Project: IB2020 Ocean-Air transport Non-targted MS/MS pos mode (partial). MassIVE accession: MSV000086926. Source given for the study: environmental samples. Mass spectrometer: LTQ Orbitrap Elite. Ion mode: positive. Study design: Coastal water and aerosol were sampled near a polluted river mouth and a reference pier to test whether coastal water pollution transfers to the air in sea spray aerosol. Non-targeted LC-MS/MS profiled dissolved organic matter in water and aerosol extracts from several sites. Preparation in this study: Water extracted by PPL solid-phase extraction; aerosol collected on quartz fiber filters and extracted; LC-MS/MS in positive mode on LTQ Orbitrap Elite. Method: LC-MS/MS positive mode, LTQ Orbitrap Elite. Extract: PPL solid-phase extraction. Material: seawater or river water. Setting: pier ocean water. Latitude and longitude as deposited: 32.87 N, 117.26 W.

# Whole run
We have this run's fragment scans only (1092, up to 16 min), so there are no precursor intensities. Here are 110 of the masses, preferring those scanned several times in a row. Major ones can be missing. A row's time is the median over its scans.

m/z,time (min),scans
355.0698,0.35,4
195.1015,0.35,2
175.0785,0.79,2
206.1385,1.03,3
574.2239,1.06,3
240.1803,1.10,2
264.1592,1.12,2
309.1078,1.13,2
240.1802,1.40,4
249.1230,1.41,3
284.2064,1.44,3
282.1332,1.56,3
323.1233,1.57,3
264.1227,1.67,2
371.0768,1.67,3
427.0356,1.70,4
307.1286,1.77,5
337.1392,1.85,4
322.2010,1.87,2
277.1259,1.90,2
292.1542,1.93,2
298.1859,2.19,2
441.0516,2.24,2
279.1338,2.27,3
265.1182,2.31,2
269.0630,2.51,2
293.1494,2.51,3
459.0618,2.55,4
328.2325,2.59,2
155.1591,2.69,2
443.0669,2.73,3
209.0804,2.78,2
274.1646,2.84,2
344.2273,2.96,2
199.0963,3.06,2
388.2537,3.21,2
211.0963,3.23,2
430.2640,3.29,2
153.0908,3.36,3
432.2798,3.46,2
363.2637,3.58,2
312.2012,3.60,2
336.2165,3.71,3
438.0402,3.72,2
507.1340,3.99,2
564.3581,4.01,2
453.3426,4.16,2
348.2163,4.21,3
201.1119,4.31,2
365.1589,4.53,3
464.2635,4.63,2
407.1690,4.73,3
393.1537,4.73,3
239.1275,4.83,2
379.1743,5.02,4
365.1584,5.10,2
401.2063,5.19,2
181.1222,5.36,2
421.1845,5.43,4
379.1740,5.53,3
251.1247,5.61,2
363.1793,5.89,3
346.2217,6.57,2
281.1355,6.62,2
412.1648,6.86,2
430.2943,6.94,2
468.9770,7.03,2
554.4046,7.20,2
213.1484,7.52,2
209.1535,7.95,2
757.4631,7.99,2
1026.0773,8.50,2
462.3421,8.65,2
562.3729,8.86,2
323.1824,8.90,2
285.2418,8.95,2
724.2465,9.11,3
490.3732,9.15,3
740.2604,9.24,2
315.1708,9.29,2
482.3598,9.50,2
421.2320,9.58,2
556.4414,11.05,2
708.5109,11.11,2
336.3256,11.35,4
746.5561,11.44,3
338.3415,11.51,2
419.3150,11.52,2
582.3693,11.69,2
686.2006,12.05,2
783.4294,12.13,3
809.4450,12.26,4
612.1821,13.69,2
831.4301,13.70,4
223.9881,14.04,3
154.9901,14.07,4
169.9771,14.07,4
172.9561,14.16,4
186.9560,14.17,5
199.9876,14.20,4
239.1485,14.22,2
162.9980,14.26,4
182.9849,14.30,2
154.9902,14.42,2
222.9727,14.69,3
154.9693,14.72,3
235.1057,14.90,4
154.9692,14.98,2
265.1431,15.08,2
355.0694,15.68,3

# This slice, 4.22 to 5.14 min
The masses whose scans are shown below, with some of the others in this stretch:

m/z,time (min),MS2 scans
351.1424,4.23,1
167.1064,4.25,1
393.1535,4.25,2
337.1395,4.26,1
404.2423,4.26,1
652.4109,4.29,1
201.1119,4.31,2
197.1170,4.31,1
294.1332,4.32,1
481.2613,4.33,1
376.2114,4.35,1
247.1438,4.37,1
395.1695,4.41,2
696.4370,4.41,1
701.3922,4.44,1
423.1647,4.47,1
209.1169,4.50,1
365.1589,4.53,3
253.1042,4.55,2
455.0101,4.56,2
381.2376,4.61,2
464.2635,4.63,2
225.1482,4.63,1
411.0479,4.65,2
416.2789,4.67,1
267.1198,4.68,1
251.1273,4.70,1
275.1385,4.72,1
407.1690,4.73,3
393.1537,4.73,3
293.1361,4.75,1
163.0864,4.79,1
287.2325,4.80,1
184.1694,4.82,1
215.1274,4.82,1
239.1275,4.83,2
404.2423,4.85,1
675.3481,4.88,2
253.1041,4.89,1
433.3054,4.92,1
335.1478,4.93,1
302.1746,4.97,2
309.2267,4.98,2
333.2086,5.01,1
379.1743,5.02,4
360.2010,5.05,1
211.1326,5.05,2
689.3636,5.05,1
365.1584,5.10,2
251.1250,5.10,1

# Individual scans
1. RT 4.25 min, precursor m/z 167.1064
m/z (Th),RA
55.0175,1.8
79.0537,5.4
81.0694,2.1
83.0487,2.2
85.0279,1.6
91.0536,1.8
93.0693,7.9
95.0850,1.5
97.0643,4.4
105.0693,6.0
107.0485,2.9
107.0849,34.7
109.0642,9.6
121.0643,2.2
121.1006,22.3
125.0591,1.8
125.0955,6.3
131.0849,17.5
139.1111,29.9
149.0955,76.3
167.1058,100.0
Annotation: Ion formula C10H15O2+; adduct and structure open.
Peaks:
79.0537 = C6H7+ loss of C4H8O2
93.0693 = C7H9+ loss of C3H6O2
97.0643 = C6H9O+ loss of C4H6O
105.0693 = C8H9+ loss of C2H6O2
107.0849 = C8H11+ loss of C2H4O2
109.0642 = C7H9O+ loss of C3H6O
121.1006 = C9H13+ loss of CH2O2
125.0955 = C8H13O+ loss of C2H2O
131.0849 = C10H11+ loss of 2 H2O
139.1111 = C9H15O+ loss of CO
149.0955 = C10H13O+ loss of H2O
167.1058 = C10H15O2+ (precursor)

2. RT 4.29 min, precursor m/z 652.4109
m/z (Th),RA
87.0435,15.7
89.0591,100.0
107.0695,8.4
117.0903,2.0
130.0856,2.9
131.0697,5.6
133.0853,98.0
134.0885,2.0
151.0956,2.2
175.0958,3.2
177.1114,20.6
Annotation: Formula C28H58O15, ion [M+NH4]+. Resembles HO-PEG14-OH (OCCOCCOCCOCCOCCOCCOCCOCCOCCOCCOCCOCCOCCOCCO) but not peak for peak; possibly an isomer.
Peaks:
87.0435 = C4H7O2+
89.0591 = C4H9O2+
117.0903 = C6H13O2+
131.0697 = C6H11O3+
133.0853 = C6H13O3+
175.0958 = C8H15O4+
177.1114 = C8H17O4+

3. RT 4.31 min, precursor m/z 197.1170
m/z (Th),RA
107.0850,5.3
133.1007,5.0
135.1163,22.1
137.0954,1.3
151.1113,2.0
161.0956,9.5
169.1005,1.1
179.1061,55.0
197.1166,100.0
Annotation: Level 2: Loliolide | C11H16O3 | [M+H]+ | CC1(C)CC(O)CC2(C)OC(=O)C=C12. Class: Organoheterocyclic compounds > Benzofurans.
Peaks:
107.0850 = C8H11+ loss of C3H6O3
133.1007 = C10H13+ loss of CH2O2 + H2O
135.1163 = C10H15+ loss of CH2O3
137.0954 = C9H13O+ loss of C2H4O2
151.1113 = C10H15O+ loss of CH2O2
161.0956 = C11H13O+ loss of 2 H2O
179.1061 = C11H15O2+ loss of H2O
197.1166 = C11H17O3+ (precursor)

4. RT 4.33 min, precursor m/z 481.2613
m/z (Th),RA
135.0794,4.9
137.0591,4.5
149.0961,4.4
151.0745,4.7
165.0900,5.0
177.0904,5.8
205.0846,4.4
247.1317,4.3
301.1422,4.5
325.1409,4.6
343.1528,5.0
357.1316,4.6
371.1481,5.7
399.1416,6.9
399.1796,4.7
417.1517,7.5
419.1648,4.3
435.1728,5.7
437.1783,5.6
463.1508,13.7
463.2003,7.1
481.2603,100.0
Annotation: Ion formula C20H42NaO11+; adduct and structure open. This ion alone may not settle the call.

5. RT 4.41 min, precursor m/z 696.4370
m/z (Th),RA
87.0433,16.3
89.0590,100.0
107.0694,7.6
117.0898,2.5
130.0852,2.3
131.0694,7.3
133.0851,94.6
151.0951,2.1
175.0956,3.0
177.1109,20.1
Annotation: [M+NH4]+ of C30H62O16, probably HO-PEG15-OH, OCCOCCOCCOCCOCCOCCOCCOCCOCCOCCOCCOCCOCCOCCOCCO. Class: Organooxygen compounds.
Possible structures for C30H62O16 [M+NH4]+ (probability):
HO-PEG15-OH, OCCOCCOCCOCCOCCOCCOCCOCCOCCOCCOCCOCCOCCOCCOCCO, p=0.89
none of these, p=0.11
Peaks:
87.0433 = C4H7O2+
89.0590 = C4H9O2+ (piece *CCOCCO)
107.0694 = C4H11O3+ (piece *OCCOCCO)
131.0694 = C6H11O3+
133.0851 = C6H13O3+ (piece *CCOCCOCCO)
177.1109 = C8H17O4+ (piece *CCOCCOCCOCCO)

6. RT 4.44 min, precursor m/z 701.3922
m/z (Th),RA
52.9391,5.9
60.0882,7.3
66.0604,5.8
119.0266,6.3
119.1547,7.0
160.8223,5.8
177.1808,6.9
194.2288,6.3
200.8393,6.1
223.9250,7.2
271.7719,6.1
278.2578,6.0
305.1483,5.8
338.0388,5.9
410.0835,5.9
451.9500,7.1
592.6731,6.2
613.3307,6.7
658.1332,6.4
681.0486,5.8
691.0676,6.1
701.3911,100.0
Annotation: Elutes with scan 5, and the two masses fit one molecule, C30H62O16, as [M+NH4]+ there and [M+Na]+ here. The ion is then C30H62NaO16+.

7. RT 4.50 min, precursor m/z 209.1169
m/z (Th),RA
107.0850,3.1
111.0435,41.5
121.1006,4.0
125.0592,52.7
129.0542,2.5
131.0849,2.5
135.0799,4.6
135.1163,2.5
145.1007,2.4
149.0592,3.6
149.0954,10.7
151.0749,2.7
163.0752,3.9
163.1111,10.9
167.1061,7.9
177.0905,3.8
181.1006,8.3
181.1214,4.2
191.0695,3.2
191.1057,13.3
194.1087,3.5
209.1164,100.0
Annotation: Ion formula C12H17O3+; adduct and structure open.
Peaks:
107.0850 = C8H11+ loss of C4H6O3
111.0435 = C6H7O2+ loss of C6H10O
121.1006 = C9H13+ loss of C3H4O3
125.0592 = C7H9O2+ loss of C5H8O
129.0542 = C6H9O3+ loss of C6H8
131.0849 = C10H11+ loss of C2H6O3
135.0799 = C9H11O+ loss of C3H6O2
135.1163 = C10H15+ loss of C2H2O3
145.1007 = C11H13+ loss of CH2O2 + H2O
149.0592 = C9H9O2+ loss of C3H8O
149.0954 = C10H13O+ loss of C2H4O2
151.0749 = C9H11O2+ loss of C3H6O
163.0752 = C10H11O2+ loss of C2H6O
163.1111 = C11H15O+ loss of CH2O2
167.1061 = C10H15O2+ loss of C2H2O
177.0905 = C11H13O2+ loss of CH4O
181.1214 = C11H17O2+ loss of CO
191.1057 = C12H15O2+ loss of H2O
209.1164 = C12H17O3+ (precursor)

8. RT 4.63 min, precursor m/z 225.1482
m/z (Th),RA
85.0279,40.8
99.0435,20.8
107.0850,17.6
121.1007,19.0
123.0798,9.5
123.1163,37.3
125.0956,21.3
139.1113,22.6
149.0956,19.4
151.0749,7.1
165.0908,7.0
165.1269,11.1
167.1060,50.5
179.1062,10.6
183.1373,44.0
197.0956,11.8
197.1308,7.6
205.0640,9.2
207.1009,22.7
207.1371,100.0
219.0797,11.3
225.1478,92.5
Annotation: Ion formula C13H21O3+; adduct and structure open.
Peaks:
85.0279 = C4H5O2+ loss of C9H16O
99.0435 = C5H7O2+ loss of C8H14O
107.0850 = C8H11+ loss of C5H10O3
121.1007 = C9H13+ loss of C4H8O3
123.0798 = C8H11O+ loss of C5H10O2
123.1163 = C9H15+ loss of C4H6O3
125.0956 = C8H13O+ loss of C5H8O2
139.1113 = C9H15O+ loss of C4H6O2
149.0956 = C10H13O+ loss of C3H8O2
151.0749 = C9H11O2+ loss of C4H10O
165.0908 = C10H13O2+ loss of C3H8O
165.1269 = C11H17O+ loss of C2H4O2
167.1060 = C10H15O2+ loss of C3H6O
179.1062 = C11H15O2+ loss of C2H6O
183.1373 = C11H19O2+ loss of C2H2O
207.1371 = C13H19O2+ loss of H2O
225.1478 = C13H21O3+ (precursor)

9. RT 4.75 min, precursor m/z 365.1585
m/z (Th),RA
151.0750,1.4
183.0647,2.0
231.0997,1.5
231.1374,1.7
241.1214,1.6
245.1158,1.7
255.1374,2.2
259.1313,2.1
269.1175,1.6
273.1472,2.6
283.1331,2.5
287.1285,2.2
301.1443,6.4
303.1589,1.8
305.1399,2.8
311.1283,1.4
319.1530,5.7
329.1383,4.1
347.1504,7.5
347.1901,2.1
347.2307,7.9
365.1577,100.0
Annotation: C19H25O7+; most likely C19H24O7 as [M+H]+. No structure assigned.

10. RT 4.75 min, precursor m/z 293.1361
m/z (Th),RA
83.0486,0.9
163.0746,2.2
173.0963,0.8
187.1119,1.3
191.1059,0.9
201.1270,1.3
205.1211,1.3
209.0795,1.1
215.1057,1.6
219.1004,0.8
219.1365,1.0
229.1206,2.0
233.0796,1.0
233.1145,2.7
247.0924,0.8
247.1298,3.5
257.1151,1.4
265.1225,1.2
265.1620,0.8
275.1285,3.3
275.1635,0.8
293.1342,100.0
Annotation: Ion formula probably C14H22NaO5+. This ion alone may not settle the call.
Peaks:
83.0486 = C5H7O+
163.0746 = C10H11O2+
191.1059 = C12H15O2+
201.1270 = C14H17O+
205.1211 = C13H17O2+
209.0795 = C11H13O4+
215.1057 = C14H15O2+
219.1004 = C13H15O3+
219.1365 = C14H19O2+
233.1145 = C12H18NaO3+ loss of C2H4O2
247.0924 = C12H16NaO4+ loss of C2H6O
247.1298 = C13H20NaO3+ loss of CH2O2
293.1342 = C14H22NaO5+ (precursor)

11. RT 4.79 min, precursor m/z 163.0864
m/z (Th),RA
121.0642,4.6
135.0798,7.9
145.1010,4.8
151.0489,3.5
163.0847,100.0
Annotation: C9H11N2O+; most likely C9H10N2O as [M+H]+. No structure assigned.

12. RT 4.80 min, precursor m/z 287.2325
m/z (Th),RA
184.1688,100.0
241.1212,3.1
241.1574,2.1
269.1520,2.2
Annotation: Ion formula probably C15H31N2O3+. Class: Carboxylic acids and derivatives.
Possible structures for C15H30N2O3 [M+H]+ (probability):
carboxymethyl-dimethyl-[3-(octanoylamino)propyl]azanium, CCCCCCCC(=O)NCCC[N+](C)(C)CC(=O)[O-], p=0.49
none of these, p=0.51
Peaks:
184.1688 = C11H22NO+ loss of C4H9NO2

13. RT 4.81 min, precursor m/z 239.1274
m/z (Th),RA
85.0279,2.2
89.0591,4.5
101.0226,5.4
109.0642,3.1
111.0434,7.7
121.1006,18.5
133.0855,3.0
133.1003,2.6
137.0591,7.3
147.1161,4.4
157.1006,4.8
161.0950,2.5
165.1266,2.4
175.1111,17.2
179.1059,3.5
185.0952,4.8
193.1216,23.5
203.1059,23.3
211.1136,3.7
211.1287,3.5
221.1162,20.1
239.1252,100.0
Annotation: Ion formula C13H19O4+; adduct and structure open.
Peaks:
85.0279 = C4H5O2+ loss of C9H14O2
89.0591 = C4H9O2+ loss of C9H10O2
101.0226 = C4H5O3+ loss of C9H14O
109.0642 = C7H9O+ loss of C6H10O3
111.0434 = C6H7O2+ loss of C7H12O2
121.1006 = C9H13+ loss of C4H6O4
133.0855 = C6H13O3+ loss of C7H6O
133.1003 = C10H13+ loss of C3H6O4
137.0591 = C8H9O2+ loss of C5H10O2
147.1161 = C11H15+ loss of C2H4O4
157.1006 = C12H13+
161.0950 = C11H13O+ loss of C2H6O3
165.1266 = C11H17O+ loss of C2H2O3
175.1111 = C12H15O+ loss of CH2O2 + H2O
179.1059 = C11H15O2+ loss of C2H4O2
185.0952 = C13H13O+ loss of 3 H2O
193.1216 = C12H17O2+ loss of CH2O2
203.1059 = C13H15O2+ loss of 2 H2O
221.1162 = C13H17O3+ loss of H2O
239.1252 = C13H19O4+ (precursor)

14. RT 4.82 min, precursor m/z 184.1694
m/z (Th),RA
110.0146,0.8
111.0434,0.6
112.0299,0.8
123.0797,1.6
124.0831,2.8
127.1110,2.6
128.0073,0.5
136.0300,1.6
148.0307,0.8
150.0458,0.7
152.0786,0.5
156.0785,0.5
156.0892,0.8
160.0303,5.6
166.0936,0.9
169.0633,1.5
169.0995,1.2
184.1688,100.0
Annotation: Ion formula probably C11H22NO+.

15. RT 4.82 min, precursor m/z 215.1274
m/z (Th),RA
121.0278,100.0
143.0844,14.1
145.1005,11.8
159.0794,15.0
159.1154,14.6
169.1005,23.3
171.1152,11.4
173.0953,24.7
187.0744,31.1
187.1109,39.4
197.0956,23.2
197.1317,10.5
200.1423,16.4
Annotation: Ion formula probably C11H19O4+. This ion alone may not settle the call.

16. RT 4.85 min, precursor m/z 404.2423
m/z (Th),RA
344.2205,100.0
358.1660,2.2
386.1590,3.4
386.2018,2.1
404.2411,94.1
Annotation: Ion formula probably C23H34NO5+.
Peaks:
344.2205 = C21H30NO3+ loss of C2H4O2
404.2411 = C23H34NO5+ (precursor)

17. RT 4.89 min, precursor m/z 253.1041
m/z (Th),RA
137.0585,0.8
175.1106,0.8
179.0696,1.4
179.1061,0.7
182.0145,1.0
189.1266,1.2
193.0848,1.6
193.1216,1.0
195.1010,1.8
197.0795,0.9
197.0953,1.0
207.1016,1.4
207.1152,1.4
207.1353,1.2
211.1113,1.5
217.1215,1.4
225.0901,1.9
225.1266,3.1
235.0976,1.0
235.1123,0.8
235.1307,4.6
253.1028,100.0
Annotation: Ion formula probably C11H18NaO5+. The call may need more than this one scan.

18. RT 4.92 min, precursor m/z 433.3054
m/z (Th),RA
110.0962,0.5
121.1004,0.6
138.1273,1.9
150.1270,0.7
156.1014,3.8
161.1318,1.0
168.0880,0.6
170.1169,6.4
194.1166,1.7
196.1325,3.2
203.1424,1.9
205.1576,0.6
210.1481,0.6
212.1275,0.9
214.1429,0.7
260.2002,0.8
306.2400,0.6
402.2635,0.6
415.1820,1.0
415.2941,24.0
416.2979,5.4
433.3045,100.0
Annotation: Ion formula C25H41N2O4+; adduct and structure open.
Peaks:
138.1273 = C9H16N+
156.1014 = C8H14NO2+
161.1318 = C12H17+
170.1169 = C9H16NO2+
194.1166 = C11H16NO2+
196.1325 = C11H18NO2+
203.1424 = C14H19O+
415.2941 = C25H39N2O3+ loss of H2O
433.3045 = C25H41N2O4+ (precursor)

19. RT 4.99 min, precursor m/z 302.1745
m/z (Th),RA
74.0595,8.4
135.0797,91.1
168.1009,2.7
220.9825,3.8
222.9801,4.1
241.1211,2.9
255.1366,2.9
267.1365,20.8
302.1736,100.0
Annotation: Ion formula C18H24NO3+; adduct and structure open. Class: Benzene and substituted derivatives.
Peaks:
74.0595 = C3H8NO+
135.0797 = C9H11O+ loss of C9H13NO2
267.1365 = C18H19O2+ loss of H2O + NH3
302.1736 = C18H24NO3+ (precursor)

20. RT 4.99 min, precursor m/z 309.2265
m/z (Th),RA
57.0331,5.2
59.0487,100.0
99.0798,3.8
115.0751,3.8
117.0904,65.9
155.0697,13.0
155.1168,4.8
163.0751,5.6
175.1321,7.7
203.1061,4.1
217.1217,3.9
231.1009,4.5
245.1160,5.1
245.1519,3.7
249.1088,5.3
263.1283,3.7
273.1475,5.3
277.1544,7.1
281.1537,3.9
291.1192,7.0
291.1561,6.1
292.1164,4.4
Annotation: C15H33O6+; most likely C15H32O6 as [M+H]+. No structure assigned. Class: Organooxygen compounds.
Peaks:
57.0331 = C3H5O+
59.0487 = C3H7O+
117.0904 = C6H13O2+ loss of C9H20O4
155.0697 = C8H11O3+
175.1321 = C9H19O3+ loss of C6H14O3

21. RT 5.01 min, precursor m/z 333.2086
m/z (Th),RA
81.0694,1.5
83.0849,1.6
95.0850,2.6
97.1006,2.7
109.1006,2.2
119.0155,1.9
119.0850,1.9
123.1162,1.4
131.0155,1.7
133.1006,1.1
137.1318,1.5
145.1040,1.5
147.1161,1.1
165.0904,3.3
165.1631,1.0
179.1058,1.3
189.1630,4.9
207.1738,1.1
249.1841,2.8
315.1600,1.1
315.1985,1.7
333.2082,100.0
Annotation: Tentative formulas, best first: C17H33O4S+ 0.89. Top candidate: [M+H]+ of C17H32O4S. Under C17H33O4S+: fragments: 315.1985 C17H31O3S+, 249.1841 C16H25O2+, 207.1738 C14H23O+, 189.1630 C14H21+, 179.1058 C11H15O2+, 165.1631 C12H21+, 165.0904 C10H13O2+, 147.1161 C11H15+, 145.1040 C8H17S+, 137.1318 C10H17+, 133.1006 C10H13+, 131.0155 C5H7O2S+, 123.1162 C9H15+, 119.0850 C9H11+, 119.0155 C4H7O2S+, 109.1006 C8H13+, 97.1006 C7H13+, 95.0850 C7H11+, 83.0849 C6H11+, 81.0694 C6H9+.

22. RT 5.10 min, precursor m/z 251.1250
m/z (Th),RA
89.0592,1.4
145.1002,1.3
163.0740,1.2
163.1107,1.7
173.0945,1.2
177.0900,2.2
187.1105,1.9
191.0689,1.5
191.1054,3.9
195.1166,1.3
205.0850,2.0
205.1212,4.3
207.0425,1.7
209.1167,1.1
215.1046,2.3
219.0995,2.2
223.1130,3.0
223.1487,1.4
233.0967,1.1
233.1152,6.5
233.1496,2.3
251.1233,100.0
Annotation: Ion formula probably C12H20NaO4+. The call may need more than this one scan.

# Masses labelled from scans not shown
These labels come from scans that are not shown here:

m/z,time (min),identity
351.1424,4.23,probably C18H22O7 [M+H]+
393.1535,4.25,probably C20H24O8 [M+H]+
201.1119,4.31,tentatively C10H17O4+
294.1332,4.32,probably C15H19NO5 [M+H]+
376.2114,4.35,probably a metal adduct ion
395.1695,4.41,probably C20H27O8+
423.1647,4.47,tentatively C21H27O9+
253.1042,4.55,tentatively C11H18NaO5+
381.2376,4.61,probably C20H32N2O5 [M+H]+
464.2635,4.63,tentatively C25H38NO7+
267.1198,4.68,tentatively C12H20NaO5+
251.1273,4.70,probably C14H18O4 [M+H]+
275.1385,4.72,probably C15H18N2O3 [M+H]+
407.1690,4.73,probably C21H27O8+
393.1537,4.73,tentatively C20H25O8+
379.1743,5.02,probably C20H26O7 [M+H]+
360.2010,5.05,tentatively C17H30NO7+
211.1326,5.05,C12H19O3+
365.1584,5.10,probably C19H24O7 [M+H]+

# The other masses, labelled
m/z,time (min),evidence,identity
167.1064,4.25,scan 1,C10H15O2+
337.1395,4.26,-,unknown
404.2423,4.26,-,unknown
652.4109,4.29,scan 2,"tentatively HO-PEG14-OH or an isomer, C28H58O15 [M+NH4]+, usually a lab contaminant"
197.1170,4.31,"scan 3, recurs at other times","putatively Loliolide, C11H16O3 [M+H]+ (perhaps background, or a peak's tail)"
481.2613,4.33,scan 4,probably C20H42NaO11+
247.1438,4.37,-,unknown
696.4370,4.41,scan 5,"likely HO-PEG15-OH, C30H62O16 [M+NH4]+, usually a lab contaminant"
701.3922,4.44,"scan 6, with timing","probably [M+Na]+ of the molecule that gives 696.4370 (likely HO-PEG15-OH), usually a lab contaminant"
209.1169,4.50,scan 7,C12H17O3+
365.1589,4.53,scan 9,probably C19H24O7 [M+H]+
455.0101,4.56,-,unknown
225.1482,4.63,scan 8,C13H21O3+
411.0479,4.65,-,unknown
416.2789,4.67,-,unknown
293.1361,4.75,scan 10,tentatively C14H22NaO5+
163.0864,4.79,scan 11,probably C9H10N2O [M+H]+
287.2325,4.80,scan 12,tentatively C15H31N2O3+
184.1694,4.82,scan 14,tentatively C11H22NO+
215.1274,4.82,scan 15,tentatively C11H19O4+
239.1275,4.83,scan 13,C13H19O4+
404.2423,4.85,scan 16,tentatively C23H34NO5+
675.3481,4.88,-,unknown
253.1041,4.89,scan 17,tentatively C11H18NaO5+
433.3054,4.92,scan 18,C25H41N2O4+
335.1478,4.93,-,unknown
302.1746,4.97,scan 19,C18H24NO3+
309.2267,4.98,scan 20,probably C15H32O6 [M+H]+
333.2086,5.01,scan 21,unknown
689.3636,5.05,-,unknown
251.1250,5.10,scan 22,tentatively C12H20NaO4+

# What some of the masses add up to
- At 4.41 min, 2 masses probably come from one molecule, likely HO-PEG15-OH (C30H62O16), usually a lab contaminant: 696.4370 [M+NH4]+ and 701.3922 [M+Na]+.